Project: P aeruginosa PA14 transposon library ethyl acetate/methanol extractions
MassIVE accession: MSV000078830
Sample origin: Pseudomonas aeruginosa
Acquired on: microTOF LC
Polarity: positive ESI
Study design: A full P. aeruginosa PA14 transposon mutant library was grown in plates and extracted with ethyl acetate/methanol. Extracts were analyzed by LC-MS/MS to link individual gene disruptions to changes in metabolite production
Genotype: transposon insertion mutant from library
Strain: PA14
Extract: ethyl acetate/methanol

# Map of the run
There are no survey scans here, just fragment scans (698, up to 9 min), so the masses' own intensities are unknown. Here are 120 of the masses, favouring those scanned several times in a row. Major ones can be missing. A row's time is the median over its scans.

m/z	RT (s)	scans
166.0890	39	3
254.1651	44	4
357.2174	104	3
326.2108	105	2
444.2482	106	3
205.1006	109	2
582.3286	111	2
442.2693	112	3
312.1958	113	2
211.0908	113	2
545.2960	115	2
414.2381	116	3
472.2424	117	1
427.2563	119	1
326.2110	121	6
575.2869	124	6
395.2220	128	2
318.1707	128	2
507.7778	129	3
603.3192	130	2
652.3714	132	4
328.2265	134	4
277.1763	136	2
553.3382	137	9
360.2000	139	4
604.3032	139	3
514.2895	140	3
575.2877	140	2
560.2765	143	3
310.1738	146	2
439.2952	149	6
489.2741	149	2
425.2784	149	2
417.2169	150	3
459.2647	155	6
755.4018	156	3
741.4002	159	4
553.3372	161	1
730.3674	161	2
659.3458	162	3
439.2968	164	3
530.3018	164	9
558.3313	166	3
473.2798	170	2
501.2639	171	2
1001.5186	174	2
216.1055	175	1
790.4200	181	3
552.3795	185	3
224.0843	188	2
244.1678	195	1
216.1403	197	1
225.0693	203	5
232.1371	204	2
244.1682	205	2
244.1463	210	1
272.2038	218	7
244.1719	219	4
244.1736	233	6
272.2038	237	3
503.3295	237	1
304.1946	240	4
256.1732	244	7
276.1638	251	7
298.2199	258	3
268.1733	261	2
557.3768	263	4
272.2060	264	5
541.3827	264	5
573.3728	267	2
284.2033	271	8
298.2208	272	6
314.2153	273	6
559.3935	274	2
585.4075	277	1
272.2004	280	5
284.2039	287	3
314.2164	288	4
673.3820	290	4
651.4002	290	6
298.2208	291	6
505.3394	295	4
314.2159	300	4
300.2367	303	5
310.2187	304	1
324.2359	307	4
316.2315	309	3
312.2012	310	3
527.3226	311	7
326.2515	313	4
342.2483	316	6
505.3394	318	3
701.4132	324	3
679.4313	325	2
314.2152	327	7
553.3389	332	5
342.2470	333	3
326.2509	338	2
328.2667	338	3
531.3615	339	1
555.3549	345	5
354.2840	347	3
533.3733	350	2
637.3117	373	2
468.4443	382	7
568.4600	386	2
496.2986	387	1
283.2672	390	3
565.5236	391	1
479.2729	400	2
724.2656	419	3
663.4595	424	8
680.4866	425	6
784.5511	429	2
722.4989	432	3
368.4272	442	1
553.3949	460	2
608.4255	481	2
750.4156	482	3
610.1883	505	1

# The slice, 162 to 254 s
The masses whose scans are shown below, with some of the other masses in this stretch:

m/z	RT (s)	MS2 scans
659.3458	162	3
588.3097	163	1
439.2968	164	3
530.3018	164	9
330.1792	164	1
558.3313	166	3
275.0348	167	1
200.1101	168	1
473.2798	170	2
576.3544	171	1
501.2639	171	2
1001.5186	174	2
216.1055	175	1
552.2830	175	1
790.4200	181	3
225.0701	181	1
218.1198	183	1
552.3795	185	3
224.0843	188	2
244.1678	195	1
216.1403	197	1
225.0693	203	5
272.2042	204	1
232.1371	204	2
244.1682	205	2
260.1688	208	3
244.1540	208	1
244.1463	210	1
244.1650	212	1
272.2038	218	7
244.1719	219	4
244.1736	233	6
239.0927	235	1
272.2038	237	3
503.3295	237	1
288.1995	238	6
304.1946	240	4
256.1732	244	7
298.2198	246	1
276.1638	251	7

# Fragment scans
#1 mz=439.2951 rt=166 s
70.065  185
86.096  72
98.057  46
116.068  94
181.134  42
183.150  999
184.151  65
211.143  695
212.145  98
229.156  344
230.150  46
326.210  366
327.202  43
Likely formula C22H38N4O5 ([M+H]+, ion C22H39N4O5+). A better scan would help confirm this. (p = 0.81).
Assigned peaks:
  70.065 C4H8N+
  86.096 C5H12N+
  181.134 C10H17N2O+
  183.150 C10H19N2O+
  211.143 C11H19N2O2+
  229.156 C11H21N2O3+
  230.150 C10H20N3O3+
  327.202 C15H27N4O4+

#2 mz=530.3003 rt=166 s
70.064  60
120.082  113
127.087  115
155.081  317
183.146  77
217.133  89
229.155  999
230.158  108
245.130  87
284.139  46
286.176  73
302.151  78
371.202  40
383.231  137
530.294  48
Tentatively CCC(C)C(NC(=O)C1CCCN1C(=O)CNC(=O)C1CCCN1C(=O)C(N)Cc1ccccc1)C(=O)O or a related isomer (C27H39N5O6, [M+H]+). (p = 0.52).
Assigned peaks:
  70.064 C4H8N+
  120.082 C8H10N+
  127.087 C6H11N2O+
  155.081 C7H11N2O2+
  217.133 C13H17N2O+
  229.155 C11H21N2O3+
  284.139 C16H18N3O2+
  286.176 C13H24N3O4+
  302.151 C16H20N3O3+
  530.294 precursor
Candidates for C27H39N5O6 [M+H]+, with the chance of each:
  CCC(C)C(NC(=O)C1CCCN1C(=O)CNC(=O)C1CCCN1C(=O)C(N)Cc1ccccc1)C(=O)O 36%
  CC(C)CC(NC(=O)C1CCCN1C(=O)CNC(=O)C1CCCN1C(=O)C(N)Cc1ccccc1)C(=O)O (in silico) 8%
  CCC(C)C(NC(=O)C1CCCN1C(=O)C(Cc1ccccc1)NC(=O)C1CCCN1C(=O)CN)C(=O)O 4%
  none of these 52%

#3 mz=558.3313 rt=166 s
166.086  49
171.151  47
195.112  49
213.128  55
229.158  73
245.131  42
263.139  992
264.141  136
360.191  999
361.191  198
Likely CC(C)C(N)C(=O)NC(C(=O)N1CCCC1C(=O)N1CCCC1C(=O)NC(Cc1ccccc1)C(=O)O)C(C)C or a close isomer (C29H43N5O6, [M+H]+). (p = 0.76). Class: Polypeptides.
Assigned peaks:
  166.086 C9H12NO2+
  171.151 C9H19N2O+
  195.112 C10H15N2O2+
  213.128 C15H17O+
  229.158 C16H21O+
  245.131 C19H17+
  263.139 C14H19N2O3+

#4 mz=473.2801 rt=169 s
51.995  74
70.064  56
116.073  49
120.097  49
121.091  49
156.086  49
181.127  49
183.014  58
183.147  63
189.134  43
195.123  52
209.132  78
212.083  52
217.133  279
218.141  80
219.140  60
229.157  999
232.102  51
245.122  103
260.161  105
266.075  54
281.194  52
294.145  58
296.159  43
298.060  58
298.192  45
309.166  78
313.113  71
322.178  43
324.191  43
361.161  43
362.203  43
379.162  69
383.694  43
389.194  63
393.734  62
Likely formula C25H36N4O5 ([M+H]+, ion C25H37N4O5+). A better scan would help confirm this. (p = 0.84).
Assigned peaks:
  70.064 C4H8N+
  183.014 C5H3N4O4+
  183.147 C10H19N2O+
  189.134 C7H17N4O2+
  209.132 C16H17+
  217.133 C13H17N2O+
  245.122 C9H17N4O4+
  260.161 C11H22N3O4+
  266.075 C11H12N3O5+
  294.145 C14H20N3O4+
  296.159 C14H22N3O4+
  298.192 C18H24N3O+
  324.191 C16H26N3O4+
  362.203 C19H28N3O4+
Candidates for C25H36N4O5 [M+H]+, with the chance of each:
  CCC(C)C(NC(=O)C1CCCN1C(=O)C(Cc1ccccc1)NC(=O)C1CCCN1)C(=O)O (in silico) 15%
  CC(C)CC(NC(=O)C1CCCN1C(=O)C(Cc1ccccc1)NC(=O)C1CCCN1)C(=O)O (in silico) 3%
  none of these 82%

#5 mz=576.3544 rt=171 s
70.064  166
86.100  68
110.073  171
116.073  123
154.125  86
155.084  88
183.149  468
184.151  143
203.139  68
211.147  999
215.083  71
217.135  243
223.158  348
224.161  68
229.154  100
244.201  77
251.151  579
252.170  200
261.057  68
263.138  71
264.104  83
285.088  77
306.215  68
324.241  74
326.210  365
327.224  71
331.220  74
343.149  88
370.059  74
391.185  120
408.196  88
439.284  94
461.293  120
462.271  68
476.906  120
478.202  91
Tentative composition C28H46N7O6+. (p = 0.55).
Assigned peaks:
  70.064 C4H8N+
  155.084 C12H11+
  183.149 C10H19N2O+
  203.139 C9H19N2O3+
  211.147 C16H19+
  217.135 C13H17N2O+
  229.154 C11H21N2O3+
  244.201 C12H26N3O2+
  252.170 C13H22N3O2+
  327.224 C12H31N4O6+
  331.220 C16H31N2O5+
  343.149 C16H19N6O3+
  391.185 C20H27N2O6+
  408.196 C17H26N7O5+
  462.271 C23H36N5O5+
Candidates for C28H45N7O6 [M+H]+, with the chance of each:
  CC(C)CC(NC(=O)C1CCCN1C(=O)C(CC(C)C)NC(=O)C(N)Cc1cnc[nH]1)C(=O)N1CCCC1C(=O)O 17%
  CC(C)CC(N)C(=O)NC(Cc1cnc[nH]1)C(=O)N1CCCC1C(=O)NC(CC(C)C)C(=O)N1CCCC1C(=O)O (in silico) 5%
  none of these 78%

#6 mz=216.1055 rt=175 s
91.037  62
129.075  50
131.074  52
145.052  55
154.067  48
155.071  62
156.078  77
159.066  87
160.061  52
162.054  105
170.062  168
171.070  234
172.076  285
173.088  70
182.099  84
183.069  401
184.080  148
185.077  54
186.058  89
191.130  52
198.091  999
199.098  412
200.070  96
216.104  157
Likely calcium adduct ion: CaC12H18N+. A better scan would help confirm this. (p = 0.63)

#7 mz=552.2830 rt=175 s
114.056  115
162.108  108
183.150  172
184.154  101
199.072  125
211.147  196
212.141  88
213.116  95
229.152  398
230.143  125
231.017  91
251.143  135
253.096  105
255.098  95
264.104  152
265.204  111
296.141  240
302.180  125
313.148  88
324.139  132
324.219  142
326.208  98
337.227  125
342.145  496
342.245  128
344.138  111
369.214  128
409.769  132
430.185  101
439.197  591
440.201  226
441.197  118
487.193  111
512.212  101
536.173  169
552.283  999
Likely formula C27H39N5O6 ([M+Na]+, ion C27H39N5NaO6+). A better scan would help confirm this. (p = 0.74).
Assigned peaks:
  114.056 C5H8NO2+
  183.150 C10H19N2O+
  229.152 C9H22N2NaO3+
  324.139 C14H23NNaO6+
  552.283 precursor
Candidates for C27H39N5O6 [M+Na]+, with the chance of each:
  CC(C)CC(NC(=O)C1CCCN1C(=O)C(Cc1ccccc1)NC(=O)C1CCCN1C(=O)CN)C(=O)O 4%
  CCC(C)C(NC(=O)C1CCCN1C(=O)C(Cc1ccccc1)NC(=O)C1CCCN1C(=O)CN)C(=O)O 4%
  CCC(C)C(NC(=O)C1CCCN1C(=O)C(Cc1ccccc1)NC(=O)CNC(=O)C1CCCN1)C(=O)O (in silico) 4%
  none of these 88%

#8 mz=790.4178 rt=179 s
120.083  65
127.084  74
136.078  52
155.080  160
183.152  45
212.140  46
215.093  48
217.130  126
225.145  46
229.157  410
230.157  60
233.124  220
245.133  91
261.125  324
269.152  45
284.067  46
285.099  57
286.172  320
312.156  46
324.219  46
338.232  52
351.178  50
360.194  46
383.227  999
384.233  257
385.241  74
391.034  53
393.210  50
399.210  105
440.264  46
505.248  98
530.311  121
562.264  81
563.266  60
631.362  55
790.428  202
Tentatively CCC(C)C(NC(=O)C1CCCN1C(=O)CNC(=O)C1CCCN1C(=O)C(Cc1ccccc1)NC(=O)C1CCCN1C(=O)C(N)Cc1ccc(O)cc1)C(=O)O or a related isomer (C41H55N7O9, [M+H]+). (p = 0.65).
Assigned peaks:
  155.080 C7H11N2O2+
  212.140 C10H18N3O2+
  217.130 C8H17N4O3+
  233.124 C8H17N4O4+
  286.172 C8H24N5O6+

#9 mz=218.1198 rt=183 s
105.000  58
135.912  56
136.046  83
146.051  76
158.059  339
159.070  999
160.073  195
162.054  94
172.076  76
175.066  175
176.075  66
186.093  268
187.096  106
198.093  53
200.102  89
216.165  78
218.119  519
Tentative composition C13H16NO2+. A better scan would help confirm this. Much of the strong signal is not assigned to this ion.

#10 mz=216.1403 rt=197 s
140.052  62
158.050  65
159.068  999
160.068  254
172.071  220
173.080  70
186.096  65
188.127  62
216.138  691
Likely formula C14H17NO ([M+H]+, ion C14H18NO+). A better scan would help confirm this. (p = 0.80)

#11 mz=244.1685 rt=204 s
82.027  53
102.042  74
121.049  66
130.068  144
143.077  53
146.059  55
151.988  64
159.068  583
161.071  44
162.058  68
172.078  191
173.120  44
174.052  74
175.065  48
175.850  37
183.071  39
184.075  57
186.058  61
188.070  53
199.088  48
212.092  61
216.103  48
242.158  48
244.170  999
Likely formula C16H21NO ([M+H]+, ion C16H22NO+). (p = 0.76). Class: Quinolines and derivatives.
Assigned peaks:
  82.027 C4H4NO+
  146.059 C9H8NO+ (loss of C7H14)
  172.078 C11H10NO+ (loss of C5H12)
  244.170 precursor
Candidates for C16H21NO [M+H]+, with the chance of each:
  HHQ, CCCCCCCc1cc(=O)c2ccccc2[nH]1 11%
  2-(5-methylhexyl)-1H-quinolin-4-one, CC(C)CCCCc1cc(=O)c2ccccc2[nH]1 5%
  none of these 84%

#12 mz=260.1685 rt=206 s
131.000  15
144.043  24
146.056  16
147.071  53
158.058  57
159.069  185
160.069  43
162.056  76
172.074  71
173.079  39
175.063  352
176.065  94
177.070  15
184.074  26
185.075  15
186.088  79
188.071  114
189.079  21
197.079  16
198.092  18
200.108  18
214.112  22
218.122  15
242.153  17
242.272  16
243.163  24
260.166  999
Likely calcium adduct ion: CaC15H26N+. (p = 0.82)

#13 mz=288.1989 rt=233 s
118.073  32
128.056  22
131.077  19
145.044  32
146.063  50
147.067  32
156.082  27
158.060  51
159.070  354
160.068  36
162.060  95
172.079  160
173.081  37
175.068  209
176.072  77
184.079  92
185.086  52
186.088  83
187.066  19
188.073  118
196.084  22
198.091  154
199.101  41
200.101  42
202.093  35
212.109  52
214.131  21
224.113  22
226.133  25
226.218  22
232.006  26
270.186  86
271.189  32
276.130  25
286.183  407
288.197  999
Tentative composition C18H26NO2+. A better scan would help confirm this. Much of the strong signal is not assigned to this ion.

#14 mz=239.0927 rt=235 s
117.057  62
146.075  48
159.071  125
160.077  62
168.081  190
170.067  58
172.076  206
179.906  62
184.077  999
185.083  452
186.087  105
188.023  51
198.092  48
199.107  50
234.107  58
Likely calcium adduct ion: CaC9H17N3O2+. (p = 0.75)

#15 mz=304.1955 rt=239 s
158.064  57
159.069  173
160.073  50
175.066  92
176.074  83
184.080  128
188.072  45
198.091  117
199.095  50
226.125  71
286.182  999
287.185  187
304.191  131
Likely calcium adduct ion: CaC17H30NO+. (p = 0.57)

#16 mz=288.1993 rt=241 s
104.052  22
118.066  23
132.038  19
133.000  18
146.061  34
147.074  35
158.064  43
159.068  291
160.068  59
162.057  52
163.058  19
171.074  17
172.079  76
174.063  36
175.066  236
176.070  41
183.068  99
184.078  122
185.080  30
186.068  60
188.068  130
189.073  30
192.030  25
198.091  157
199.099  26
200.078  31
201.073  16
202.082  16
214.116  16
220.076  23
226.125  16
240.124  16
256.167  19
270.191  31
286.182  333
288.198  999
Ion formula C18H26NO2+; adduct and structure open.

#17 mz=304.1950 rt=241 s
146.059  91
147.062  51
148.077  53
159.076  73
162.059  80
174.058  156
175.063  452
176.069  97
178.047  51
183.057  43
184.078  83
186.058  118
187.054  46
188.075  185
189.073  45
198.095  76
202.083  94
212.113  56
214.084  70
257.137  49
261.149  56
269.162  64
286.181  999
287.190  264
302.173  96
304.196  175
Tentative composition C18H26NO3+. (p = 0.80).
Assigned peaks:
  146.059 C9H8NO+
  148.077 C9H10NO+
  176.069 C10H10NO2+
  261.149 C16H21O3+ (loss of C2H5N)
  286.181 C18H24NO2+ (loss of H2O)

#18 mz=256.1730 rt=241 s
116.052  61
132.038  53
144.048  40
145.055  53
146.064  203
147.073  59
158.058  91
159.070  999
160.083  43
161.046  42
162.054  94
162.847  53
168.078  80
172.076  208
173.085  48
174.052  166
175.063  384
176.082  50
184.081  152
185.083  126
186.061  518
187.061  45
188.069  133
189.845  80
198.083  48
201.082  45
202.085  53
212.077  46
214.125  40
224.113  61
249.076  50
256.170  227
Tentative composition C17H22NO+. A better scan would help confirm this. Much of the strong signal is not assigned to this ion.

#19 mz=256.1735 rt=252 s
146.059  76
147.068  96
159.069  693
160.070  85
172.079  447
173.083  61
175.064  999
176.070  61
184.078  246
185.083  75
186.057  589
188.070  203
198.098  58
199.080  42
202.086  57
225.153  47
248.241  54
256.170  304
Tentative composition C17H22NO+. Much of the strong signal is not assigned to this ion.

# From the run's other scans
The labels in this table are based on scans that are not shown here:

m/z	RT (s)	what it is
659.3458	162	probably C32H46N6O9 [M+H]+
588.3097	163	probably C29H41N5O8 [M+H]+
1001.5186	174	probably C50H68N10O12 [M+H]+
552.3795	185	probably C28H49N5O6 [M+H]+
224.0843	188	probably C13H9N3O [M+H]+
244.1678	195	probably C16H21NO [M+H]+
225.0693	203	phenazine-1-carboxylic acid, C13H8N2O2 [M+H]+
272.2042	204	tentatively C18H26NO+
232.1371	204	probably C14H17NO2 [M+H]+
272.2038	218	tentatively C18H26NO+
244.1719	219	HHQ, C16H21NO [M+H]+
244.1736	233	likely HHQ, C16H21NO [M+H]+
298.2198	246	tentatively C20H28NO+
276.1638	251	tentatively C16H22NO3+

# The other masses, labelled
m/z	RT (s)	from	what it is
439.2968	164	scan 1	probably C22H38N4O5 [M+H]+
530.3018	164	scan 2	tentatively CCC(C)C(NC(=O)C1CCCN1C(=O)CNC(=O)C1CCCN1C(=O)C(N)Cc1ccccc1)C(=O)O or an isomer, C27H39N5O6 [M+H]+
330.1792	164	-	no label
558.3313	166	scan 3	likely CC(C)C(N)C(=O)NC(C(=O)N1CCCC1C(=O)N1CCCC1C(=O)NC(Cc1ccccc1)C(=O)O)C(C)C or an isomer, C29H43N5O6 [M+H]+
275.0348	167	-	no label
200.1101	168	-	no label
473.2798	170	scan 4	probably C25H36N4O5 [M+H]+
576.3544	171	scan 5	tentatively C28H46N7O6+
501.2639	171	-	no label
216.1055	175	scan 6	probably a calcium adduct ion
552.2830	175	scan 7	probably C27H39N5O6 [M+Na]+
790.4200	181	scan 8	tentatively CCC(C)C(NC(=O)C1CCCN1C(=O)CNC(=O)C1CCCN1C(=O)C(Cc1ccccc1)NC(=O)C1CCCN1C(=O)C(N)Cc1ccc(O)cc1)C(=O)O or an isomer, C41H55N7O9 [M+H]+
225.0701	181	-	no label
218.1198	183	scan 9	tentatively C13H16NO2+ (the spectrum may be mixed)
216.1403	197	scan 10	probably C14H17NO [M+H]+
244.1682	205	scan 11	probably C16H21NO [M+H]+
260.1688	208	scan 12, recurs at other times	probably a calcium adduct ion (perhaps background, or a peak's tail)
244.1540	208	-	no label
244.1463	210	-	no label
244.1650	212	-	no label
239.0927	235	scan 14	probably a calcium adduct ion
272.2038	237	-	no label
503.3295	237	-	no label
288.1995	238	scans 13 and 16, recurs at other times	tentatively C18H26NO2+ (the spectrum may be mixed) (perhaps background, or a peak's tail)
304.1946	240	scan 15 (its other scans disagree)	probably a calcium adduct ion
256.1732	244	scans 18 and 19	tentatively C17H22NO+ (the spectrum may be mixed)